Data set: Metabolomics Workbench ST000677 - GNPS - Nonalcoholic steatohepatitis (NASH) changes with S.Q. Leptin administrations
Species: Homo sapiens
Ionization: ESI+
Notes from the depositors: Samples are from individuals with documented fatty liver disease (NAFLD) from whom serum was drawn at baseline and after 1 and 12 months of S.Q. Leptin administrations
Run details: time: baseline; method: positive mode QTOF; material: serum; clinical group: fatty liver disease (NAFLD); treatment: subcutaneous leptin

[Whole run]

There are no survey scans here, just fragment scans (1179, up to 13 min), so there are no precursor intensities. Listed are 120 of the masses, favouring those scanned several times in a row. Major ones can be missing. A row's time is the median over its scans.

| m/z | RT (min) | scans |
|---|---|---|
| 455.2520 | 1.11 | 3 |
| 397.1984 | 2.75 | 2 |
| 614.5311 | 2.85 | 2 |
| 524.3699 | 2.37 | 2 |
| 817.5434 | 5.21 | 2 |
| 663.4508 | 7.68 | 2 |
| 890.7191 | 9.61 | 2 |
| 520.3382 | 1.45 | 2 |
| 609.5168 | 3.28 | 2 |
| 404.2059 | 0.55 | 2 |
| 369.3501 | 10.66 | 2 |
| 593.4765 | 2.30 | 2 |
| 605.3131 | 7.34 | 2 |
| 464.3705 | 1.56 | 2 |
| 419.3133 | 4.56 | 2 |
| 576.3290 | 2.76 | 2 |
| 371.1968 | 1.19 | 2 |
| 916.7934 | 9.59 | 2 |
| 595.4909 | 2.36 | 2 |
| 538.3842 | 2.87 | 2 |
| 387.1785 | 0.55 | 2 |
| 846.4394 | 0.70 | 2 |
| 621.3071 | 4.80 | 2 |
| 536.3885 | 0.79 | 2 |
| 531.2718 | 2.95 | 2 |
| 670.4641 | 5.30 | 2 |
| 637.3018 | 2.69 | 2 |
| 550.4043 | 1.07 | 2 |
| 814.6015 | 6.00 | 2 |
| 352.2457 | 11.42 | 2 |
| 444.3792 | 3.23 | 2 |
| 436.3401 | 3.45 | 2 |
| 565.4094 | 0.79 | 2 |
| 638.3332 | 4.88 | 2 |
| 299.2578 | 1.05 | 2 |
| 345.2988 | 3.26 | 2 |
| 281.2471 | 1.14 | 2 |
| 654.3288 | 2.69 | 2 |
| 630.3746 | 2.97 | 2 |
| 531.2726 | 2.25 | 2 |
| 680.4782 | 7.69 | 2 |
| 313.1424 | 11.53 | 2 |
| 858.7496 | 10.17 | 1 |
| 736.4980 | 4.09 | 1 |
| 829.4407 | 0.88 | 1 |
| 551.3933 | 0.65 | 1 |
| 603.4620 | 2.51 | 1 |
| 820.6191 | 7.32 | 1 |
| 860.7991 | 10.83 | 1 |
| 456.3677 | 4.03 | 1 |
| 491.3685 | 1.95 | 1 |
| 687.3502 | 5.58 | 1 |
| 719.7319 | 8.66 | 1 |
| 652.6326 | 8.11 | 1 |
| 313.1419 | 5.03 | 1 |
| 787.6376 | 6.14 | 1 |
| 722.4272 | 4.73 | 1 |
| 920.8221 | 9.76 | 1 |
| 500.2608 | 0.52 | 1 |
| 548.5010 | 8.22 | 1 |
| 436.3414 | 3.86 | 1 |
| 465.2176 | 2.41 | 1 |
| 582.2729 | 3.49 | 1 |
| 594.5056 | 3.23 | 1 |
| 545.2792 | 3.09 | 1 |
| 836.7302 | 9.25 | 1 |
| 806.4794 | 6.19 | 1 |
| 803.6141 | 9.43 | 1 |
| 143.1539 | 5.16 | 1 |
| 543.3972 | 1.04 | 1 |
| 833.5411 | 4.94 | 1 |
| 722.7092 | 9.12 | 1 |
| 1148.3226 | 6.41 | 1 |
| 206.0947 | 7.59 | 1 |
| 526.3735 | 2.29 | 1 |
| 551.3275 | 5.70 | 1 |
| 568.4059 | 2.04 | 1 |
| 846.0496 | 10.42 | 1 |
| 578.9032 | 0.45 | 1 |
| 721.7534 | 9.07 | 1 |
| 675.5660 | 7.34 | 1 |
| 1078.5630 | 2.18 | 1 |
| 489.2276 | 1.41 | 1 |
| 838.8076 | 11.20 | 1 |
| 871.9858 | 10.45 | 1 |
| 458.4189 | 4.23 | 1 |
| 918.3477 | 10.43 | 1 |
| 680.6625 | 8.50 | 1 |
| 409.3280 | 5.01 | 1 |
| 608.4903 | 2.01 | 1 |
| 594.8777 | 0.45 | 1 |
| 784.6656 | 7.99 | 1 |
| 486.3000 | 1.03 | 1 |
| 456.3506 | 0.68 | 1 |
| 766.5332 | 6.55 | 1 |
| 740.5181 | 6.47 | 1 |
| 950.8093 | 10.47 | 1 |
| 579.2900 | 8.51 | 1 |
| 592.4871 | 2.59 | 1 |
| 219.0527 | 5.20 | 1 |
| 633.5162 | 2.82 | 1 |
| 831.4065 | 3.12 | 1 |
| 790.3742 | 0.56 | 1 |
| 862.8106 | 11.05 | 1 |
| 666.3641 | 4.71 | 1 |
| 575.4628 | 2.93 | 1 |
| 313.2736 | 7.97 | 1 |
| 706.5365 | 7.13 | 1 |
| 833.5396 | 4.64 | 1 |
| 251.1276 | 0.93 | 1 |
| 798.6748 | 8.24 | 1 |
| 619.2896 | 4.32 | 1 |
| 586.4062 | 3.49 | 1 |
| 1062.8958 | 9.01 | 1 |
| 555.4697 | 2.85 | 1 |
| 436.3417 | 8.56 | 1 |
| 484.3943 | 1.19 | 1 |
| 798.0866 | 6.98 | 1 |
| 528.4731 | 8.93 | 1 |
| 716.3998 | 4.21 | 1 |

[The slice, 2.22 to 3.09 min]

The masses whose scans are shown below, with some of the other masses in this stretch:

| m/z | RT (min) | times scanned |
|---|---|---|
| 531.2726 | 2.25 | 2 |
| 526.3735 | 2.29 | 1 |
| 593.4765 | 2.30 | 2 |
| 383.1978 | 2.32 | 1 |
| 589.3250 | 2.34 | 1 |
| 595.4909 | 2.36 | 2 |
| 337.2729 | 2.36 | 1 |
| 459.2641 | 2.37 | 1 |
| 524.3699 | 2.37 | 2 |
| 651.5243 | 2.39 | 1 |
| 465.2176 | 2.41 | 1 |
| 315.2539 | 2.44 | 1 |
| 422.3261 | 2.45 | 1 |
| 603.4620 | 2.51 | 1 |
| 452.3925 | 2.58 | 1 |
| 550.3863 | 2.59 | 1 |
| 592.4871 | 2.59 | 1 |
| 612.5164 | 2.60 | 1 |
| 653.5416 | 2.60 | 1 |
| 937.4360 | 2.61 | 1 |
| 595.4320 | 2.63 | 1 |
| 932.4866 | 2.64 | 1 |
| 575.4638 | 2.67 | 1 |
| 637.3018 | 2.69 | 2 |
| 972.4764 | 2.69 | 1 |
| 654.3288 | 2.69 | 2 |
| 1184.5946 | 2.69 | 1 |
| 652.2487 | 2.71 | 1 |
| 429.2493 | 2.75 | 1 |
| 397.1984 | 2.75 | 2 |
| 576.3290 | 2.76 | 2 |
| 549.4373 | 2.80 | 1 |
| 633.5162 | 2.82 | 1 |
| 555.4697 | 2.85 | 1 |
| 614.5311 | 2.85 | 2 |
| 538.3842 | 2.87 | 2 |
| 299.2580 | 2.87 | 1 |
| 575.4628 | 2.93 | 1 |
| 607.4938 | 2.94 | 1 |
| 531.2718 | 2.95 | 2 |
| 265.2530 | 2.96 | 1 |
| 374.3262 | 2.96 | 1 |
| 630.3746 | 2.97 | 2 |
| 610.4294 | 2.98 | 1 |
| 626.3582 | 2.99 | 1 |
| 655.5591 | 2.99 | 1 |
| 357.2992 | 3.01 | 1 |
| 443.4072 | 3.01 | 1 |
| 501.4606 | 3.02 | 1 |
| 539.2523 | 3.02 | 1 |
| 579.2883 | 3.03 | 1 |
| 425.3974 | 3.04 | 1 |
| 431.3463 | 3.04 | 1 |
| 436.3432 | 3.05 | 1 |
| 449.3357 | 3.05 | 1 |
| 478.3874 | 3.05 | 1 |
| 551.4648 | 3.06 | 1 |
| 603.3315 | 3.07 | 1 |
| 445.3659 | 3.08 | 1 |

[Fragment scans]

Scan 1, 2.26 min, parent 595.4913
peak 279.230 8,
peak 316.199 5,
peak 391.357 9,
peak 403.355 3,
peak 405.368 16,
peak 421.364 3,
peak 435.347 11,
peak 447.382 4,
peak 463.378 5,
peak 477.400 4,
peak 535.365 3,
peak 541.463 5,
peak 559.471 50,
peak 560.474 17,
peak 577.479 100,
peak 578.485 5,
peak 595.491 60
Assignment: C36H67O6+; most likely C36H66O6 as [M+H]+. No structure assigned. Confidence 0.87.
Peak formulas, by exact mass: m/z 279.230 C18H31O2+; m/z 391.357 C26H47O2+; m/z 435.347 C27H47O4+; m/z 447.382 C29H51O3+; m/z 463.378 C29H51O4+; m/z 541.463 C36H61O3+ (loss of 3 H2O); m/z 559.471 C36H63O4+ (loss of 2 H2O); m/z 577.479 C36H65O5+ (loss of H2O); m/z 595.491 C36H67O6+ (precursor)

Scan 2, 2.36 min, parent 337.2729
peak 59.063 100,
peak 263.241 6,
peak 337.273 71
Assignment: Best ion formula, uncertain: C21H37O3+.

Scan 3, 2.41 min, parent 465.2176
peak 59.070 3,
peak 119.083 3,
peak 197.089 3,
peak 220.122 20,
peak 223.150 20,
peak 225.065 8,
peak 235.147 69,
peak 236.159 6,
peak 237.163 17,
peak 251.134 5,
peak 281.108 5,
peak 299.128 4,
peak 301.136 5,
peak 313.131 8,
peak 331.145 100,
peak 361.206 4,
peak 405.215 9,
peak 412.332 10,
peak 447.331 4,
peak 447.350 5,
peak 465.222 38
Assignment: Formula candidates: C27H33N2O3S+, score 0.15. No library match.

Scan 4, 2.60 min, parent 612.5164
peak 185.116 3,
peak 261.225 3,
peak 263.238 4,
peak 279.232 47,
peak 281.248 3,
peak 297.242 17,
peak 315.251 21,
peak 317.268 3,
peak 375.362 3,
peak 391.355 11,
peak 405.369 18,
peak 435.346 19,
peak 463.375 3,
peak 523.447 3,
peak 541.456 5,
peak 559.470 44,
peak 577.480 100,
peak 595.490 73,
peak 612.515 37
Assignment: C36H70NO6+; most likely C36H66O6 as [M+NH4]+. No structure assigned. Confidence 0.86.
Peak formulas, by exact mass: m/z 263.238 C18H31O+; m/z 279.232 C18H31O2+; m/z 297.242 C18H33O3+; m/z 315.251 C18H35O4+; m/z 391.355 C26H47O2+; m/z 405.369 C27H49O2+; m/z 559.470 C36H63O4+ (loss of 2 H2O + NH3); m/z 577.480 C36H65O5+ (loss of H2O + NH3); m/z 595.490 C36H67O6+ (loss of NH3); m/z 612.515 C36H70NO6+ (precursor)

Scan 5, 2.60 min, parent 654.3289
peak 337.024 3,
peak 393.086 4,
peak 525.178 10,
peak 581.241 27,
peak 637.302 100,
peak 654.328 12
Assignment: [M+NH4]+ of C33H50O8P2; best candidate, uncertain: CC(C)(C)c1ccc(OP2(=O)OCC3(CO2)COP(=O)(Oc2ccc(C(C)(C)C)cc2C(C)(C)C)OC3)c(C(C)(C)C)c1. Confidence 0.63.
Possible structures for C33H50O8P2 [M+NH4]+ (probability): CC(C)(C)c1ccc(OP2(=O)OCC3(CO2)COP(=O)(Oc2ccc(C(C)(C)C)cc2C(C)(C)C)OC3)c(C(C)(C)C)c1, p=0.63; other, p=0.37
Peak formulas, by exact mass: m/z 525.178 C25H35O8P2+; m/z 581.241 C29H43O8P2+ (loss of C4H11N); m/z 637.302 C33H51O8P2+ (loss of NH3); m/z 654.328 C33H54NO8P2+ (precursor)

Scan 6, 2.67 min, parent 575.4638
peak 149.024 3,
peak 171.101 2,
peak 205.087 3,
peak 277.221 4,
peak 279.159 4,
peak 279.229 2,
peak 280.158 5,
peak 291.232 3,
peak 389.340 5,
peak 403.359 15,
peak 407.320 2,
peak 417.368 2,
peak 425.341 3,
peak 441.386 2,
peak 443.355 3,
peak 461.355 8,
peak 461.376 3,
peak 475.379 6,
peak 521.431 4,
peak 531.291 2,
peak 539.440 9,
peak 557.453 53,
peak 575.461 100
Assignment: Best ion formula, uncertain: C36H63O5+. Another ion of the same compound would help confirm this. Confidence 0.59.
Peak formulas, by exact mass: m/z 149.024 C8H5O3+; m/z 171.101 C9H15O3+; m/z 205.087 C12H13O3+; m/z 279.159 C16H23O4+; m/z 291.232 C19H31O2+; m/z 389.340 C26H45O2+; m/z 403.359 C27H47O2+; m/z 443.355 C29H47O3+; m/z 461.376 C33H49O+; m/z 475.379 C30H51O4+; m/z 521.431 C36H57O2+ (loss of 3 H2O); m/z 557.453 C36H61O4+ (loss of H2O); m/z 575.461 C36H63O5+ (precursor)

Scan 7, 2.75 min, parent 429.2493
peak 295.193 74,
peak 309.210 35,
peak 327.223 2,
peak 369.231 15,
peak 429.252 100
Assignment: Precursor loses C2H4O2 to 369.231. Formula candidates: C20H37N4O4S+, score 0.11. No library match.

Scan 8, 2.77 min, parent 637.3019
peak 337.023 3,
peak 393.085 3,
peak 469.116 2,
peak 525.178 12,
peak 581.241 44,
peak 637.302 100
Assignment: Elutes with scan 5, and together they fit one molecule, C33H50O8P2, as [M+NH4]+ there and [M+H]+ here. That would make the ion C33H51O8P2+.
Peak formulas, by exact mass: m/z 393.085 C15H23O8P2+; m/z 469.116 C21H27O8P2+; m/z 525.178 C25H35O8P2+; m/z 581.241 C29H43O8P2+ (loss of C4H8); m/z 637.302 C33H51O8P2+ (precursor)

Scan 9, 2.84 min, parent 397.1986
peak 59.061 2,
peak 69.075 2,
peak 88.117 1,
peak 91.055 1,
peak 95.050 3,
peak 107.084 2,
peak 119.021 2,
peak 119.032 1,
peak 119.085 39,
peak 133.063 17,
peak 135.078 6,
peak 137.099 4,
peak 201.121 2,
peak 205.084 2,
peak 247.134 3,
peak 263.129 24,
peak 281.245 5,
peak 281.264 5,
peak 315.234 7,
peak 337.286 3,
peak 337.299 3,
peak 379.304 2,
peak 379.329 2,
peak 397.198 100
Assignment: Best ion formula, uncertain: C24H29O5+. The call may need more than this one scan. Confidence 0.69.
Peak formulas, by exact mass: m/z 95.050 C6H7O+; m/z 107.084 C8H11+; m/z 119.085 C9H11+; m/z 247.134 C15H19O3+; m/z 263.129 C15H19O4+; m/z 397.198 C24H29O5+ (precursor)

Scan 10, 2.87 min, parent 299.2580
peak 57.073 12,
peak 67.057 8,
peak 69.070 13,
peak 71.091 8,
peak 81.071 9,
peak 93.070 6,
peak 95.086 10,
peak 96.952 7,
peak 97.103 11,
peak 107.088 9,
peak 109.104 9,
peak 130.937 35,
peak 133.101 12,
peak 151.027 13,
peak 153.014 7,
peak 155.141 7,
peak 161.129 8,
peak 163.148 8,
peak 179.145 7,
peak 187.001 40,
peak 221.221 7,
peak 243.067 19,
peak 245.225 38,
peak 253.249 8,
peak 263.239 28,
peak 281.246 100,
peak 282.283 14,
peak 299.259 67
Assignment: C18H35O3+; most likely C18H34O3 as [M+H]+. No structure assigned. Confidence 0.95.
Possible structures for C18H34O3 [M+H]+ (probability): 10-Oxooctadecanoic acid, CCCCCCCCC(=O)CCCCCCCCC(=O)O, p=0.16; FA 18:1+1O, CCCCCCCCC1OC1CCCCCCCC(=O)O, p=0.07; 9-Oxooctadecanoic acid, CCCCCCCCCC(=O)CCCCCCCC(=O)O, p=0.04; 8-oxo-octadecanoic acid, CCCCCCCCCCC(=O)CCCCCCC(=O)O, p=0.04; other, p=0.69
Peak formulas, by exact mass: m/z 69.070 C5H9+; m/z 81.071 C6H9+; m/z 93.070 C7H9+; m/z 95.086 C7H11+; m/z 133.101 C10H13+; m/z 163.148 C12H19+; m/z 245.225 C18H29+ (loss of 3 H2O); m/z 263.239 C18H31O+ (loss of 2 H2O); m/z 281.246 C18H33O2+ (loss of H2O); m/z 299.259 C18H35O3+ (precursor)

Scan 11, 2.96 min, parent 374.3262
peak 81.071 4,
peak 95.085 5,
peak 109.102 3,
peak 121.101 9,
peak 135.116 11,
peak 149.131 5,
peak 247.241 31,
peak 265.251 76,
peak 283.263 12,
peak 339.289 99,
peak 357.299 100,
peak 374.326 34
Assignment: Lipid MG 18:1 (C21H40O4, [M+NH4]+); chains and positions are not fixed. Confidence 0.91.
Peak formulas, by exact mass: m/z 95.085 C7H11+; m/z 121.101 C9H13+; m/z 135.116 C10H15+; m/z 247.241 C18H31+; m/z 265.251 C18H33O+; m/z 283.263 C18H35O2+ (loss of C3H9NO2); m/z 339.289 C21H39O3+ (loss of H2O + NH3); m/z 357.299 C21H41O4+ (loss of NH3); m/z 374.326 C21H44NO4+ (precursor)

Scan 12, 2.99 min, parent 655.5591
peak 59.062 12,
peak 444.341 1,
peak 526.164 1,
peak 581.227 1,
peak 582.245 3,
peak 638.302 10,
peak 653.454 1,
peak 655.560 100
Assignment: Best ion formula, uncertain: C38H75N2O6+. Another ion of the same compound would help confirm this.

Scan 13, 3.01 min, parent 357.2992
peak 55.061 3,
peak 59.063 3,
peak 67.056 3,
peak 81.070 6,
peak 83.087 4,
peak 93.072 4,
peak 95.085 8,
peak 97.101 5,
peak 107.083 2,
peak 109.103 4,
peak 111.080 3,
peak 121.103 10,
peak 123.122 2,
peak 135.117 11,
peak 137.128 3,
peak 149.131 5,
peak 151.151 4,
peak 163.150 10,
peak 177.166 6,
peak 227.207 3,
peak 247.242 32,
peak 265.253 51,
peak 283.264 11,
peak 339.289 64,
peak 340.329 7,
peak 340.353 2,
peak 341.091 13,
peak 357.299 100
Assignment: Comes out with scan 11, and together they fit one molecule, C21H40O4, as [M+NH4]+ there and [M+H]+ here. That would make the ion C21H41O4+.
Peak formulas, by exact mass: m/z 81.070 C6H9+; m/z 83.087 C6H11+; m/z 95.085 C7H11+; m/z 97.101 C7H13+; m/z 111.080 C7H11O+; m/z 135.117 C10H15+; m/z 247.242 C18H31+; m/z 265.253 C18H33O+ (loss of C3H8O3); m/z 283.264 C18H35O2+ (loss of C3H6O2); m/z 339.289 C21H39O3+ (loss of H2O); m/z 357.299 C21H41O4+ (precursor)

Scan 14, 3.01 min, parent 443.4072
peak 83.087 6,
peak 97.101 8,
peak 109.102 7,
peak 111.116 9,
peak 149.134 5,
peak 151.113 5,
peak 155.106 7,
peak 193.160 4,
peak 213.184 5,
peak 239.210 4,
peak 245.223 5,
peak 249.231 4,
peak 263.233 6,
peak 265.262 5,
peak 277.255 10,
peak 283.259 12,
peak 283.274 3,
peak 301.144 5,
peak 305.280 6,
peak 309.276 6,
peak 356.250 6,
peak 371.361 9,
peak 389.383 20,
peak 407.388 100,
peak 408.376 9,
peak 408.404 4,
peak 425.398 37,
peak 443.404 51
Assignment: Precursor loses H2O to 425.398, 2 H2O to 407.388. Formula candidates: C27H55O4+, score 0.93. If right, neutral C27H54O4, [M+H]+. Assuming C27H55O4+: assigned product ions: 425.398 C27H53O3+, 407.388 C27H51O2+, 213.184 C13H25O2+, 155.106 C9H15O2+, 151.113 C10H15O+, 111.116 C8H15+, 109.102 C8H13+, 97.101 C7H13+. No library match.

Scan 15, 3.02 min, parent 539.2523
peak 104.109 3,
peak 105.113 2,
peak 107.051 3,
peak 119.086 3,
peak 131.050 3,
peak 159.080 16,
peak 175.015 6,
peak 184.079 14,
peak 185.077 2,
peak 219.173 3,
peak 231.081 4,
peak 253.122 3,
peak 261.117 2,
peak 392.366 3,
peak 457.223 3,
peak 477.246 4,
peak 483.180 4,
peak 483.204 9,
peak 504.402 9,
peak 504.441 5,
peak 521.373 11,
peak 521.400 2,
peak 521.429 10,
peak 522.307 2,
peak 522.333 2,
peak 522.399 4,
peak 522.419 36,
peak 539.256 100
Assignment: Fragments with one fitting formula: 119.086 C9H11+, 105.113 C3H13N4+. Formula: undetermined. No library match.

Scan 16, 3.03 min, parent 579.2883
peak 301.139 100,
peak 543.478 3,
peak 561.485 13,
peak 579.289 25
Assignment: The ion is C32H44NaO8+. A better scan would help confirm this. Confidence 0.95.
Peak formulas, by exact mass: m/z 301.139 C16H22NaO4+; m/z 579.289 C32H44NaO8+ (precursor)

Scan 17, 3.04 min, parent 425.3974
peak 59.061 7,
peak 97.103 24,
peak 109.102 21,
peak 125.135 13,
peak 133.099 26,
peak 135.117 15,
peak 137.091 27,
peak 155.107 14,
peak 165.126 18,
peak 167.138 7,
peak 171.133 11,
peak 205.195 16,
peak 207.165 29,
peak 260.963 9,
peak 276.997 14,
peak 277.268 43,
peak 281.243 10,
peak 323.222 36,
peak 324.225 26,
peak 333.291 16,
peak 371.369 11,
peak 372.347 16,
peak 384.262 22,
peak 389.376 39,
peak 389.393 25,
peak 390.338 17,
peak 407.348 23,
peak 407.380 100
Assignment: Precursor loses 3 H2O to 371.369. Fragments with one fitting formula: 135.117 C10H15+, 109.102 C8H13+, 59.061 C2H7N2+. Formula: undetermined. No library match.

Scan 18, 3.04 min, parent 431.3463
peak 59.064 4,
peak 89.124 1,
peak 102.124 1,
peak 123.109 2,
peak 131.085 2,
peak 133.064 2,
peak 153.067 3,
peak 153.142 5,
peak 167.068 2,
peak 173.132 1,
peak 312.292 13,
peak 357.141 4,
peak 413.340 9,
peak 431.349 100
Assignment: Precursor loses H2O to 413.340. Fragments with one fitting formula: 173.132 C13H17+. Formula: undetermined. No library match.

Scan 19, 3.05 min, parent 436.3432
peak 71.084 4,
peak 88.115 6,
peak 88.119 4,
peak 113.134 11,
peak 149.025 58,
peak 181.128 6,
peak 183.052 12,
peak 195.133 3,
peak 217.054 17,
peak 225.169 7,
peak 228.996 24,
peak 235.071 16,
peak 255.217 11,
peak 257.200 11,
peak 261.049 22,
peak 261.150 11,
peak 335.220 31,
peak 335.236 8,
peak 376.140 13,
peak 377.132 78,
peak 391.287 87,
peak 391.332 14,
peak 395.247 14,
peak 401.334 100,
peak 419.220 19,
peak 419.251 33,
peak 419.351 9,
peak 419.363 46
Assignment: Precursor loses C2H7N to 391.287. Fragments with one fitting formula: 113.134 C8H17+. Formula: undetermined. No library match.

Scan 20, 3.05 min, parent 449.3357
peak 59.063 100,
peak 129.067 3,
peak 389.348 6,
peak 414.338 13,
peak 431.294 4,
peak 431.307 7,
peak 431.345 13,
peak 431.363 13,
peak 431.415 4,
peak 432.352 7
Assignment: Best ion formula, uncertain: C26H45N2O4+. Another ion of the same compound would help confirm this.

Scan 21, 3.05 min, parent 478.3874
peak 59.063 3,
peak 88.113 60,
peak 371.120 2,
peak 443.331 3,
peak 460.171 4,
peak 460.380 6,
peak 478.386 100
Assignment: Best ion formula, uncertain: C29H52NO4+. A better scan would help confirm this. Confidence 0.69.
Peak formulas, by exact mass: m/z 88.113 C5H14N+; m/z 460.380 C29H50NO3+ (loss of H2O); m/z 478.386 C29H52NO4+ (precursor)

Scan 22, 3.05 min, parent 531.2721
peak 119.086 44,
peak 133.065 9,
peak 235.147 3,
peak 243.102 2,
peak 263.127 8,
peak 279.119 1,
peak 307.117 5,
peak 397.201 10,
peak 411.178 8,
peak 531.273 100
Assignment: Best ion formula, uncertain: C33H39O6+. Another ion of the same compound would help confirm this. Confidence 0.58.
Peak formulas, by exact mass: m/z 119.086 C9H11+; m/z 133.065 C9H9O+; m/z 235.147 C18H19+; m/z 243.102 C15H15O3+; m/z 263.127 C15H19O4+; m/z 307.117 C16H19O6+; m/z 397.201 C24H29O5+; m/z 411.178 C24H27O6+; m/z 531.273 C33H39O6+ (precursor)

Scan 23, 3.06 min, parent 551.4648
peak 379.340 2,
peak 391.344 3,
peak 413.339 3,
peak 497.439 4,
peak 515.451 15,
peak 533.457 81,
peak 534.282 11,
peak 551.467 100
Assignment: Best ion formula, uncertain: C29H63N2O7+. Another ion of the same compound would help confirm this.

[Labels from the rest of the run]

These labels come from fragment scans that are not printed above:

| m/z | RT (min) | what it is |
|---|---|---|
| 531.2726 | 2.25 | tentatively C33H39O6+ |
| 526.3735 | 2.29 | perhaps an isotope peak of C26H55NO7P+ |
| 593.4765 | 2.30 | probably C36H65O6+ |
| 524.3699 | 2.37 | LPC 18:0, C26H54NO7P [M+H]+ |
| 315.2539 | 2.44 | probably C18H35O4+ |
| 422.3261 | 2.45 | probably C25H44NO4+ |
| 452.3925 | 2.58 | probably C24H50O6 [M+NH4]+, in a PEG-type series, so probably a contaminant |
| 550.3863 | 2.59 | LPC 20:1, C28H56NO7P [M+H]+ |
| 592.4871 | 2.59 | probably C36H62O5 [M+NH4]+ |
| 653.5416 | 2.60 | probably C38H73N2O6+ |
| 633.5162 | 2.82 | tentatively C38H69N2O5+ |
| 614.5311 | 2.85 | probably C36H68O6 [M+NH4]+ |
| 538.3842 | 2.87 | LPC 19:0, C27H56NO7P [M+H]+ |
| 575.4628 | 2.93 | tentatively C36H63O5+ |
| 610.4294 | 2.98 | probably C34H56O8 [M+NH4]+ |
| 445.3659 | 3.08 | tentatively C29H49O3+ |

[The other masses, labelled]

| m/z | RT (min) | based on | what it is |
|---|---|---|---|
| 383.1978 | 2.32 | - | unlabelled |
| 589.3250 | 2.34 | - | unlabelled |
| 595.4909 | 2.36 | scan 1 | probably C36H66O6 [M+H]+ |
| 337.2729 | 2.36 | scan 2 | tentatively C21H37O3+ |
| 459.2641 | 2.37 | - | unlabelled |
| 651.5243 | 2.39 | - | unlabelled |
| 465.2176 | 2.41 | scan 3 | unlabelled |
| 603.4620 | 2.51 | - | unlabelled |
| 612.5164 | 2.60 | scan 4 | probably C36H66O6 [M+NH4]+ |
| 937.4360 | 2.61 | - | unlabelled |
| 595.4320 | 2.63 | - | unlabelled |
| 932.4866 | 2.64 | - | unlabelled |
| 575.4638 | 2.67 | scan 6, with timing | probably [M+H]+ of the molecule that gives 592.4871 (C36H62O5) |
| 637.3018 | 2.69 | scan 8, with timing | probably [M+H]+ of the molecule that gives 654.3288 (C33H50O8P2), usually a lab contaminant |
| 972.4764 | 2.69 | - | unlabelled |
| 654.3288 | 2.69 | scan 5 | tentatively CC(C)(C)c1ccc(OP2(=O)OCC3(CO2)COP(=O)(Oc2ccc(C(C)(C)C)cc2C(C)(C)C)OC3)c(C(C)(C)C)c1, C33H50O8P2 [M+NH4]+, usually a lab contaminant |
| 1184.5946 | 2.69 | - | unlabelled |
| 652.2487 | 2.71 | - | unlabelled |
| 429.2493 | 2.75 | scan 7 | unlabelled |
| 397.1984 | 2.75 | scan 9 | tentatively C24H29O5+ |
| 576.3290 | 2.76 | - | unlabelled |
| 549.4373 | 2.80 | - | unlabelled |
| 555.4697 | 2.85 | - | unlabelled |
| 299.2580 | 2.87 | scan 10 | probably C18H34O3 [M+H]+ |
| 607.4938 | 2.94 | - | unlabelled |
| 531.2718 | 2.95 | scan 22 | tentatively C33H39O6+ |
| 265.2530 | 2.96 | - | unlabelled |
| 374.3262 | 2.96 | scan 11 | MG 18:1, C21H40O4 [M+NH4]+ |
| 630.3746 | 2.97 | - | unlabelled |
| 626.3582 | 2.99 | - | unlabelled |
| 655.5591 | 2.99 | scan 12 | tentatively C38H75N2O6+ |
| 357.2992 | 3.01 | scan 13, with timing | probably [M+H]+ of the molecule that gives 374.3262 (MG 18:1) |
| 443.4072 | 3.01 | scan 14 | unlabelled |
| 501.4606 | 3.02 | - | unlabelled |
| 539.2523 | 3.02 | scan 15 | unlabelled |
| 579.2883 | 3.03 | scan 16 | probably C32H44NaO8+ |
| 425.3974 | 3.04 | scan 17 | unlabelled |
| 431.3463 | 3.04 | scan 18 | unlabelled |
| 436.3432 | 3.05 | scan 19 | unlabelled |
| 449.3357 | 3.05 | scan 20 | tentatively C26H45N2O4+ |
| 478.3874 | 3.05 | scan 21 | tentatively C29H52NO4+ |
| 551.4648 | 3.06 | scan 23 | tentatively C29H63N2O7+ |
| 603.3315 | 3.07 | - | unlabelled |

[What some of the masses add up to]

- At 2.59 min, 2 masses probably come from one molecule, C36H62O5: 592.4871 [M+NH4]+ and 575.4638 [M+H]+.
- At 2.69 min, 2 masses probably come from one molecule, tentatively CC(C)(C)c1ccc(OP2(=O)OCC3(CO2)COP(=O)(Oc2ccc(C(C)(C)C)cc2C(C)(C)C)OC3)c(C(C)(C)C)c1 (C33H50O8P2), usually a lab contaminant: 654.3288 [M+NH4]+ and 637.3018 [M+H]+.
- At 2.96 min, 2 masses probably come from one molecule, MG 18:1 (C21H40O4): 374.3262 [M+NH4]+ and 357.2992 [M+H]+.